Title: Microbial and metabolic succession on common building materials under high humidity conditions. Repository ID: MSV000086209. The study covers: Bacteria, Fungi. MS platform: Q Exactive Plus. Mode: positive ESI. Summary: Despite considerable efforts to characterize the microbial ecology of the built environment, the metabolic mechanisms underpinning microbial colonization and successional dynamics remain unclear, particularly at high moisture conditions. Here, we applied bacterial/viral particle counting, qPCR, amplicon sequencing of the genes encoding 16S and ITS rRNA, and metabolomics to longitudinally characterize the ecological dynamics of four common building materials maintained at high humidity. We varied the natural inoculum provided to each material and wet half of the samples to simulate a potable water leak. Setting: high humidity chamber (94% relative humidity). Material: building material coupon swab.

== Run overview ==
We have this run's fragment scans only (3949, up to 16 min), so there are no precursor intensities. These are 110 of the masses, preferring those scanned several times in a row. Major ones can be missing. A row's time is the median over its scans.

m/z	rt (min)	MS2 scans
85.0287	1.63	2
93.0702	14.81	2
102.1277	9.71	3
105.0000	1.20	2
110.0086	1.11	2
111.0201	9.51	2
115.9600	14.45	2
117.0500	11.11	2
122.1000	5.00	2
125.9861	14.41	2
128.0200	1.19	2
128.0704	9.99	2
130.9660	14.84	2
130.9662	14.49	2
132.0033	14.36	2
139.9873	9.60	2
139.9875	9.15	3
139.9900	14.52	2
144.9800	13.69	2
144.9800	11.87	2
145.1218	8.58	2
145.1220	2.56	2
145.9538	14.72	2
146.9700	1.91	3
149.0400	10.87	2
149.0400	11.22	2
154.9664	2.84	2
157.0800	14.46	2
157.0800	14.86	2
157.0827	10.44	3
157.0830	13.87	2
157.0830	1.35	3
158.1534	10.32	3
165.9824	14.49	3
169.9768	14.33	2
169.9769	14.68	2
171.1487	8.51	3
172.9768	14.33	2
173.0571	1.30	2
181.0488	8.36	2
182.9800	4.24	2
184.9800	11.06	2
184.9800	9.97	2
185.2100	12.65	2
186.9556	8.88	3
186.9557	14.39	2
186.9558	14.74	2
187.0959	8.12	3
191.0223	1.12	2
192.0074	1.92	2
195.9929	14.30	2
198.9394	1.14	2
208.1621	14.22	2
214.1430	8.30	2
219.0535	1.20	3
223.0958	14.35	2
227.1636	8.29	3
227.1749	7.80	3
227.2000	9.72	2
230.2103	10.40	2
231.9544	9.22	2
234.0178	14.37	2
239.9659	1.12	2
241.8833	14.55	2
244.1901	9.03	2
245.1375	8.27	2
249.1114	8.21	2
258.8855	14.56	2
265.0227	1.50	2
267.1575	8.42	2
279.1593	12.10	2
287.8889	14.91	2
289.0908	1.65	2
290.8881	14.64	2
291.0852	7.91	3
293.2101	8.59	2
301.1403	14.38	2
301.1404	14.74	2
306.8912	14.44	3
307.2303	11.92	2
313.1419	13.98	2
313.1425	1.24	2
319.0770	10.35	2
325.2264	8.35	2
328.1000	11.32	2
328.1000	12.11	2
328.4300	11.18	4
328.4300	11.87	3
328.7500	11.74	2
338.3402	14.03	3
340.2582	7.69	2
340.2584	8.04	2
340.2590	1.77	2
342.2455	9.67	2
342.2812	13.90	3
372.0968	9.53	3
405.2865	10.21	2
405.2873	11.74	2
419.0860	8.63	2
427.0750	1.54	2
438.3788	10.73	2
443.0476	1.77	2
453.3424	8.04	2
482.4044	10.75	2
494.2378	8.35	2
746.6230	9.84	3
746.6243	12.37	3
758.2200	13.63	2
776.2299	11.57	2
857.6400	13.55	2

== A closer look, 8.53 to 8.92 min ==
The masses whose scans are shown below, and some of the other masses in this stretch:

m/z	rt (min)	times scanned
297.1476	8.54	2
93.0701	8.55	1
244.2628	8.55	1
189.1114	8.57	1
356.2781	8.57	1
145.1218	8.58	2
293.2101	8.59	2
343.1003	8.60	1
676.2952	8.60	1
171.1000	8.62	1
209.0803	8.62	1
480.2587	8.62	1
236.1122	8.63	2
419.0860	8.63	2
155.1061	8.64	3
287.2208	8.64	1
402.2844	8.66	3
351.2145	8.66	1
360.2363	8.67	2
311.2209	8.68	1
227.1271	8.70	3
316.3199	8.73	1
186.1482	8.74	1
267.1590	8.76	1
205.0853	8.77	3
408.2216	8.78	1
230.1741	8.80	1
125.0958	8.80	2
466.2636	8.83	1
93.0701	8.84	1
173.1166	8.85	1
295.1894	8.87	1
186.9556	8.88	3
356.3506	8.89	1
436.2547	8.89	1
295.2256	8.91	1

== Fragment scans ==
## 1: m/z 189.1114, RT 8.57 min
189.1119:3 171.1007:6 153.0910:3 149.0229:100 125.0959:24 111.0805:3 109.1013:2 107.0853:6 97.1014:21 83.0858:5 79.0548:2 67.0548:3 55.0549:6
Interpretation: Tentatively Azelaic acid, O=C(O)CCCCCCCC(=O)O (C9H16O4, [M+H]+). Much of the strong signal is not assigned to this ion.

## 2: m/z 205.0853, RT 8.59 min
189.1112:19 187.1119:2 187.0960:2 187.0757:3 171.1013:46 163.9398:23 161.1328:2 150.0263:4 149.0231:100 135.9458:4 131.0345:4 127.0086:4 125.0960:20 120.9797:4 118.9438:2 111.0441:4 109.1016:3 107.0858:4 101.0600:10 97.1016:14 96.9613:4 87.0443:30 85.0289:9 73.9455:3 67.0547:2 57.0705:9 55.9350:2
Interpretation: The ion is C12H13O3+.
Structure candidates for C12H14O4 [M+H-H2O]+, most likely first:
- Monobutyl phthalate, CCCCOC(=O)c1ccccc1C(=O)O 0.23
- other 0.77
Peaks:
- 149.0231 C8H5O3+
- 111.0441 C6H7O2+
- 107.0858 C8H11+
- 101.0600 C5H9O2+
- 87.0443 C4H7O2+
- 85.0289 C4H5O2+
- 57.0705 C4H9+

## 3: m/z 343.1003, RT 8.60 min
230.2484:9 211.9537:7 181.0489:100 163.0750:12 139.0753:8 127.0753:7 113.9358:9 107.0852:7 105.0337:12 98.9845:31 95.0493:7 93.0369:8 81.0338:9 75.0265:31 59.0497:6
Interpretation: Best ion formula, uncertain: C15H19O9+. The call may need more than this one scan.
Structure candidates for C15H20O10 [M+H-H2O]+, most likely first:
- COc1cc(C(=O)OCC2OC(O)C(O)C(O)C2O)cc(OC)c1O 0.23
- Benzoic acid + 1O, 2MeO, O-Hex, COc1cc(C(=O)OC2OC(CO)C(O)C(O)C2O)cc(OC)c1O 0.04
- other 0.73
Peaks:
- 181.0489 C9H9O4+
- 163.0750 C10H11O2+
- 139.0753 C8H11O2+
- 127.0753 C7H11O2+
- 107.0852 C8H11+
- 105.0337 C7H5O+
- 95.0493 C6H7O+
- 81.0338 C5H5O+
- 59.0497 C3H7O+

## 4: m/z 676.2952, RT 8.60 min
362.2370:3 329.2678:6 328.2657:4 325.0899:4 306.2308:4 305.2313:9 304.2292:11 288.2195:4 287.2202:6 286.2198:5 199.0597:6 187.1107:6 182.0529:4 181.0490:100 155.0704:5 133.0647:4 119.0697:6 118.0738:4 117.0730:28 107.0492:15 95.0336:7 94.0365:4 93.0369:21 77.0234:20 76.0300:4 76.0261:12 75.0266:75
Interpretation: Small ions: 119.0697 C5H11O3+, 77.0234 C2H5O3+.

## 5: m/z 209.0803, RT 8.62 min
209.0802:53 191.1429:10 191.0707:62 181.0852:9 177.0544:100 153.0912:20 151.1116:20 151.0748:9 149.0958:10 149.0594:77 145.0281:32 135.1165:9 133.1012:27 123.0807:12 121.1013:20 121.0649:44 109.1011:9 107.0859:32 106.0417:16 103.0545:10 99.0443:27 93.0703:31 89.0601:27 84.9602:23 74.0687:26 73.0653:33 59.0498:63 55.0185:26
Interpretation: The ion is C11H13O4+.
Peaks:
- 209.0802 precursor
- 191.0707 C11H11O3+
- 181.0852 C10H13O3+
- 177.0544 C10H9O3+
- 153.0912 C9H13O2+
- 151.0748 C9H11O2+
- 149.0594 C9H9O2+
- 145.0281 C9H5O2+
- 123.0807 C8H11O+
- 121.1013 C9H13+
- 121.0649 C8H9O+
- 109.1011 C8H13+
- 107.0859 C8H11+
- 106.0417 C7H6O+•
- 103.0545 C8H7+
- 99.0443 C5H7O2+
- 93.0703 C7H9+
- 89.0601 C4H9O2+
- 73.0653 C4H9O+
- 59.0498 C3H7O+
- 55.0185 C3H3O+

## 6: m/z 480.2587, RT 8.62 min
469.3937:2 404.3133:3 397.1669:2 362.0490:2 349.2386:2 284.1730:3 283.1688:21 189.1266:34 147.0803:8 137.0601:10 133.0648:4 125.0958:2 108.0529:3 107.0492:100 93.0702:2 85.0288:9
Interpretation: Level 2: 2-[1,7-bis(4-hydroxyphenyl)heptan-3-yloxy]-6-(hydroxymethyl)oxane-3,4,5-triol | C25H34O8 | [M+NH4]+ | OCC1OC(OC(CCCCc2ccc(O)cc2)CCc2ccc(O)cc2)C(O)C(O)C1O Stereochemistry is not determined.
Peaks:
- 283.1688 C19H23O2+
- 189.1266 C13H17O+
- 147.0803 C10H11O+
- 133.0648 C9H9O+
- 107.0492 C7H7O+
- 85.0288 C4H5O2+

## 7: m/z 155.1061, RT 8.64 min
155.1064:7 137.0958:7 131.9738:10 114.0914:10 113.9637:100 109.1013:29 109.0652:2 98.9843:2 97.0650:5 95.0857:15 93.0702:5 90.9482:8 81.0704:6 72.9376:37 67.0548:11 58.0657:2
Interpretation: Likely formula C9H14O2 ([M+H]+, ion C9H15O2+). Much of the strong signal is not assigned to this ion.

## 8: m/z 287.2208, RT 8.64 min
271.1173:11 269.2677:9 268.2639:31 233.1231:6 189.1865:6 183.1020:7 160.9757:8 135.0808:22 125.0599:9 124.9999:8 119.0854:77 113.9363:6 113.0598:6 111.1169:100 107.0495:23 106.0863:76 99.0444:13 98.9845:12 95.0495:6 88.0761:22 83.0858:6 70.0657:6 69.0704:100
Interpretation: [M+H]+ of C16H30O4, probably 2,2,4-Trimethyl-1,3-pentadienol diisobutyrate, CC(C)C(=O)OCC(C)(C)C(OC(=O)C(C)C)C(C)C.
Structure candidates for C16H30O4 [M+H]+, most likely first:
- 2,2,4-Trimethyl-1,3-pentadienol diisobutyrate, CC(C)C(=O)OCC(C)(C)C(OC(=O)C(C)C)C(C)C 0.79
- other 0.21
Peaks:
- 135.0808 C9H11O+
- 125.0599 C7H9O2+
- 119.0854 C9H11+
- 113.0598 C6H9O2+
- 111.1169 C8H15+
- 107.0495 C7H7O+
- 99.0444 C5H7O2+
- 95.0495 C6H7O+
- 83.0858 C6H11+
- 69.0704 C5H9+

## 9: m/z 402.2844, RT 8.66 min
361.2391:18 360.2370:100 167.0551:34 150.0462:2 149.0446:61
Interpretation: Likely siloxane background ion.

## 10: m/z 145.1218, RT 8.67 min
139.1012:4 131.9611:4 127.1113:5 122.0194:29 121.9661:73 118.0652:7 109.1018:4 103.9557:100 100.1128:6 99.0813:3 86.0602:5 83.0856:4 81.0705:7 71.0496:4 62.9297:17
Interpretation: Likely formula C8H16O2 ([M+H]+, ion C8H17O2+). Much of the strong signal is not assigned to this ion.

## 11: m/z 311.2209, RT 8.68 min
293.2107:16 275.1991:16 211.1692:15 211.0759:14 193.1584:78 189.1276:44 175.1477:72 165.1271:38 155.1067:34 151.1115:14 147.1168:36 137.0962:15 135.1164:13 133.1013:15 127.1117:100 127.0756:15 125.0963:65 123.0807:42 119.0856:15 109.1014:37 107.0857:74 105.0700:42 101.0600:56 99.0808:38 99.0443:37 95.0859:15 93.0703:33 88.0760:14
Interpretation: The ion is C18H31O4+.
Peaks:
- 293.2107 C18H29O3+
- 275.1991 C18H27O2+
- 211.1692 C13H23O2+
- 193.1584 C13H21O+
- 175.1477 C13H19+
- 165.1271 C11H17O+
- 155.1067 C9H15O2+
- 151.1115 C10H15O+
- 147.1168 C11H15+
- 137.0962 C9H13O+
- 135.1164 C10H15+
- 133.1013 C10H13+
- 127.1117 C8H15O+
- 127.0756 C7H11O2+
- 125.0963 C8H13O+
- 123.0807 C8H11O+
- 119.0856 C9H11+
- 109.1014 C8H13+
- 107.0857 C8H11+
- 105.0700 C8H9+
- 101.0600 C5H9O2+
- 99.0808 C6H11O+
- 99.0443 C5H7O2+
- 95.0859 C7H11+
- 93.0703 C7H9+

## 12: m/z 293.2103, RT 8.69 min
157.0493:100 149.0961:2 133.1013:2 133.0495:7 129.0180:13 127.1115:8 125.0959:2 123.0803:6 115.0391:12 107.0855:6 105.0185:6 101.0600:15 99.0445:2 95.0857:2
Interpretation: Best ion formula, uncertain: C18H29O3+. This scan alone may not settle the call. Much of the strong signal is not assigned to this ion.

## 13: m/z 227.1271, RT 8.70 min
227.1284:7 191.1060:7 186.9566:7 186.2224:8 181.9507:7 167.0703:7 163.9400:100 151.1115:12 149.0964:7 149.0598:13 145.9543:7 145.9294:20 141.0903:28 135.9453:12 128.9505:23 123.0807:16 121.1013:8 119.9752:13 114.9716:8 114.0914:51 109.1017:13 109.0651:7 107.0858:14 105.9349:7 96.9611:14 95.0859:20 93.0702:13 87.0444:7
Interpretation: Likely formula C12H18O4 ([M+H]+, ion C12H19O4+). Much of the strong signal is not assigned to this ion.

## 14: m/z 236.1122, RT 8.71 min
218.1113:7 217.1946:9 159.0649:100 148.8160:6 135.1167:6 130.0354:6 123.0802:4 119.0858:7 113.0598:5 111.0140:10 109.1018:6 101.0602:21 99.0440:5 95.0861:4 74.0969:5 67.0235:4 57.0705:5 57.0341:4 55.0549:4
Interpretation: Tentatively triacetin, CC(=O)OCC(COC(C)=O)OC(C)=O (C9H14O6, [M+NH4]+).
Structure candidates for C9H14O6 [M+NH4]+, most likely first:
- triacetin, CC(=O)OCC(COC(C)=O)OC(C)=O 0.70
- 1,1-diacetyloxypropan-2-yl acetate, CC(=O)OC(C)C(OC(C)=O)OC(C)=O 0.06
- other 0.24
Peaks:
- 159.0649 C7H11O4+
- 123.0802 C8H11O+
- 113.0598 C6H9O2+
- 109.1018 C8H13+
- 101.0602 C5H9O2+
- 99.0440 C5H7O2+
- 95.0861 C7H11+
- 57.0705 C4H9+
- 57.0341 C3H5O+
- 55.0549 C4H7+

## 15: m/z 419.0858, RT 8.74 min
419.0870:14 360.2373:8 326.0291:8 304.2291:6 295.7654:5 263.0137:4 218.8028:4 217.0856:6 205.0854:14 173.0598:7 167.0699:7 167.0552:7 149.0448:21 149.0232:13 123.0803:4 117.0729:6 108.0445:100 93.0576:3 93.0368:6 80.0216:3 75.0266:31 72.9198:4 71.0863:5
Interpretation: Ranked ion formulas (unconfirmed): C14H19N4O9S+ 0.08.

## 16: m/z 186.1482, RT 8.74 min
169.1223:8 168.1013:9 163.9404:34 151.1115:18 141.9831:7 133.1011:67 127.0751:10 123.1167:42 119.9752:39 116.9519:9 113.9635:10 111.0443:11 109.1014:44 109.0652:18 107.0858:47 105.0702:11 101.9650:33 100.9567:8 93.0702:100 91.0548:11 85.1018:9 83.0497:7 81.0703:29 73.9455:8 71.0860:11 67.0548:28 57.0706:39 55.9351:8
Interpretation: Likely formula C10H16O2 ([M+NH4]+, ion C10H20NO2+).
Peaks:
- 169.1223 C10H17O2+
- 151.1115 C10H15O+
- 133.1011 C10H13+
- 127.0751 C7H11O2+
- 123.1167 C9H15+
- 109.1014 C8H13+
- 109.0652 C7H9O+
- 107.0858 C8H11+
- 105.0702 C8H9+
- 93.0702 C7H9+
- 91.0548 C7H7+
- 85.1018 C6H13+
- 83.0497 C5H7O+
- 81.0703 C6H9+
- 71.0860 C5H11+
- 67.0548 C5H7+
- 57.0706 C4H9+

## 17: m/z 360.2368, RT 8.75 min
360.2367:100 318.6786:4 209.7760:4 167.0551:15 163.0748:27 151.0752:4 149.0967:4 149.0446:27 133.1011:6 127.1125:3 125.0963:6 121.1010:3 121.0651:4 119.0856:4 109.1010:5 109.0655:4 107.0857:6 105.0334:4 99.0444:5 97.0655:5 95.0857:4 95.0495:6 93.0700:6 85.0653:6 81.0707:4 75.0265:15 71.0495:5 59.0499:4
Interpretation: Small ions: 149.0967 C10H13O+, 133.1011 C10H13+, 127.1125 C8H15O+, 121.1010 C9H13+, 119.0856 C9H11+, 109.1010 C8H13+, 109.0655 C7H9O+, 107.0857 C8H11+, 97.0655 C6H9O+, 95.0857 C7H11+, 93.0700 C7H9+, 85.0653 C5H9O+, 81.0707 C6H9+, 59.0499 C3H7O+.

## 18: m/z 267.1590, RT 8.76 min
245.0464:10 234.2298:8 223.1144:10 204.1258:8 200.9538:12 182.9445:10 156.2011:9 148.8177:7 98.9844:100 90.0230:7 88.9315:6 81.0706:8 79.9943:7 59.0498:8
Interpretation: The ion is C15H23O4+. This scan alone may not settle the call. Much of the strong signal is not assigned to this ion.

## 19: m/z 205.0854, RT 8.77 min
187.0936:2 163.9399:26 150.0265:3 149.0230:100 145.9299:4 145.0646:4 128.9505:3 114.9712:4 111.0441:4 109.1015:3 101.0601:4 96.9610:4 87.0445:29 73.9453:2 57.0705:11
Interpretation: Tentatively Monobutyl phthalate, CCCCOC(=O)c1ccccc1C(=O)O (C12H14O4, [M+H-H2O]+).
Structure candidates for C12H14O4 [M+H-H2O]+, most likely first:
- Monobutyl phthalate, CCCCOC(=O)c1ccccc1C(=O)O 0.64
- other 0.36
Peaks:
- 149.0230 C8H5O3+
- 145.0646 C10H9O+
- 101.0601 C5H9O2+
- 87.0445 C4H7O2+
- 57.0705 C4H9+

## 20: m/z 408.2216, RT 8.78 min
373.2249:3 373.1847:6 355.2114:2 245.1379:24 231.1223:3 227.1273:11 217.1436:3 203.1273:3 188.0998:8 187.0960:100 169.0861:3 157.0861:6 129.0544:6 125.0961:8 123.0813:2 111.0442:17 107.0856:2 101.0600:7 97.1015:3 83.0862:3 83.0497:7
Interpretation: Likely formula C18H30O9 ([M+NH4]+, ion C18H34NO9+).
Peaks:
- 373.1847 C18H29O8+
- 245.1379 C12H21O5+
- 227.1273 C12H19O4+
- 187.0960 C9H15O4+
- 157.0861 C8H13O3+
- 129.0544 C6H9O3+
- 125.0961 C8H13O+
- 111.0442 C6H7O2+
- 101.0600 C5H9O2+
- 83.0497 C5H7O+

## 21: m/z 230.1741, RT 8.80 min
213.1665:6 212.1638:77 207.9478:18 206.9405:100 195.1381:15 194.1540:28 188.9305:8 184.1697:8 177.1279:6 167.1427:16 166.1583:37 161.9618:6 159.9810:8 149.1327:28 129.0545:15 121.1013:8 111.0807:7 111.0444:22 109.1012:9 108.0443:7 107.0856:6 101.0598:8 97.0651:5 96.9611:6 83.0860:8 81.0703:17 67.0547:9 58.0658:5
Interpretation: The ion is C12H24NO3+.
Peaks:
- 212.1638 C12H22NO2+
- 195.1381 C12H19O2+
- 194.1540 C12H20NO+
- 184.1697 C11H22NO+
- 177.1279 C12H17O+
- 167.1427 C11H19O+
- 166.1583 C11H20N+
- 149.1327 C11H17+
- 129.0545 C6H9O3+
- 121.1013 C9H13+
- 111.0807 C7H11O+
- 111.0444 C6H7O2+
- 109.1012 C8H13+
- 108.0443 C6H6NO+
- 107.0856 C8H11+
- 101.0598 C5H9O2+
- 97.0651 C6H9O+
- 83.0860 C6H11+
- 81.0703 C6H9+
- 67.0547 C5H7+
- 58.0658 C3H8N+

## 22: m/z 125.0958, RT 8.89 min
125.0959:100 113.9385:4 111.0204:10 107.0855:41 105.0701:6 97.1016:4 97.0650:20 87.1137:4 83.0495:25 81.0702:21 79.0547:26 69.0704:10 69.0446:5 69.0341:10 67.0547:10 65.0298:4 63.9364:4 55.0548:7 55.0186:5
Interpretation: The ion is C8H13O+.
Peaks:
- 125.0959 precursor
- 107.0855 C8H11+
- 97.1016 C7H13+
- 97.0650 C6H9O+
- 83.0495 C5H7O+
- 81.0702 C6H9+
- 79.0547 C6H7+
- 69.0704 C5H9+
- 69.0341 C4H5O+
- 67.0547 C5H7+
- 55.0548 C4H7+
- 55.0186 C3H3O+

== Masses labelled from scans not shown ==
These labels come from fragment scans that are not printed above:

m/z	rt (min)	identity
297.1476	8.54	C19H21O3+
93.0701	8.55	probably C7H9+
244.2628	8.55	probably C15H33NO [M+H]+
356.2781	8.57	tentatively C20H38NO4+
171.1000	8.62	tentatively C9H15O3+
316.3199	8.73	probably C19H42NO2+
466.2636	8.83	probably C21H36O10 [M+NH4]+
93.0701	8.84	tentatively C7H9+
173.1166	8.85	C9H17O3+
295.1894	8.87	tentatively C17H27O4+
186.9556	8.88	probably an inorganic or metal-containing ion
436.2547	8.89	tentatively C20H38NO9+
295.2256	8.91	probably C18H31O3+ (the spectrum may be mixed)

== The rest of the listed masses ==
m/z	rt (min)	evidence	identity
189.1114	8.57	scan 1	tentatively Azelaic acid, C9H16O4 [M+H]+ (the spectrum may be mixed)
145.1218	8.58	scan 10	probably C8H16O2 [M+H]+ (the spectrum may be mixed)
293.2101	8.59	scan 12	tentatively C18H29O3+ (the spectrum may be mixed)
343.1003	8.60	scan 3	tentatively C15H19O9+
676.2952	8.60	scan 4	unknown
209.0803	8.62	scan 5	C11H13O4+
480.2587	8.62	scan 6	putatively 2-[1,7-bis(4-hydroxyphenyl)heptan-3-yloxy]-6-(hydroxymethyl)oxane-3,4,5-triol or an isomer, C25H34O8 [M+NH4]+
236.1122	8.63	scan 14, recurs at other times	tentatively triacetin, C9H14O6 [M+NH4]+ (perhaps background, or a peak's tail)
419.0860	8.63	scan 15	unknown
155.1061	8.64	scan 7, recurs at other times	probably C9H14O2 [M+H]+ (the spectrum may be mixed) (perhaps background, or a peak's tail)
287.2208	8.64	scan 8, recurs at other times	likely 2,2,4-Trimethyl-1,3-pentadienol diisobutyrate, C16H30O4 [M+H]+, usually a lab contaminant (perhaps background, or a peak's tail)
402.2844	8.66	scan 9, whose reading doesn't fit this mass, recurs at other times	unknown (perhaps background, or a peak's tail)
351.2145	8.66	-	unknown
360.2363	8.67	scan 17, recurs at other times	unknown (perhaps background, or a peak's tail)
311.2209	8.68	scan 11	C18H31O4+
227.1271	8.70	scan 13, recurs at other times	probably C12H18O4 [M+H]+ (the spectrum may be mixed) (perhaps background, or a peak's tail)
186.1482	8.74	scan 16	probably C10H16O2 [M+NH4]+
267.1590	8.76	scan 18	probably C15H23O4+ (the spectrum may be mixed)
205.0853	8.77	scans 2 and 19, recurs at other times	tentatively Monobutyl phthalate, C12H14O4 [M+H-H2O]+, usually a lab contaminant (perhaps background, or a peak's tail)
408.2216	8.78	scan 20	probably C18H30O9 [M+NH4]+
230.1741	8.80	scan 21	C12H24NO3+
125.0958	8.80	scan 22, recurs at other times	C8H13O+ (perhaps background, or a peak's tail)
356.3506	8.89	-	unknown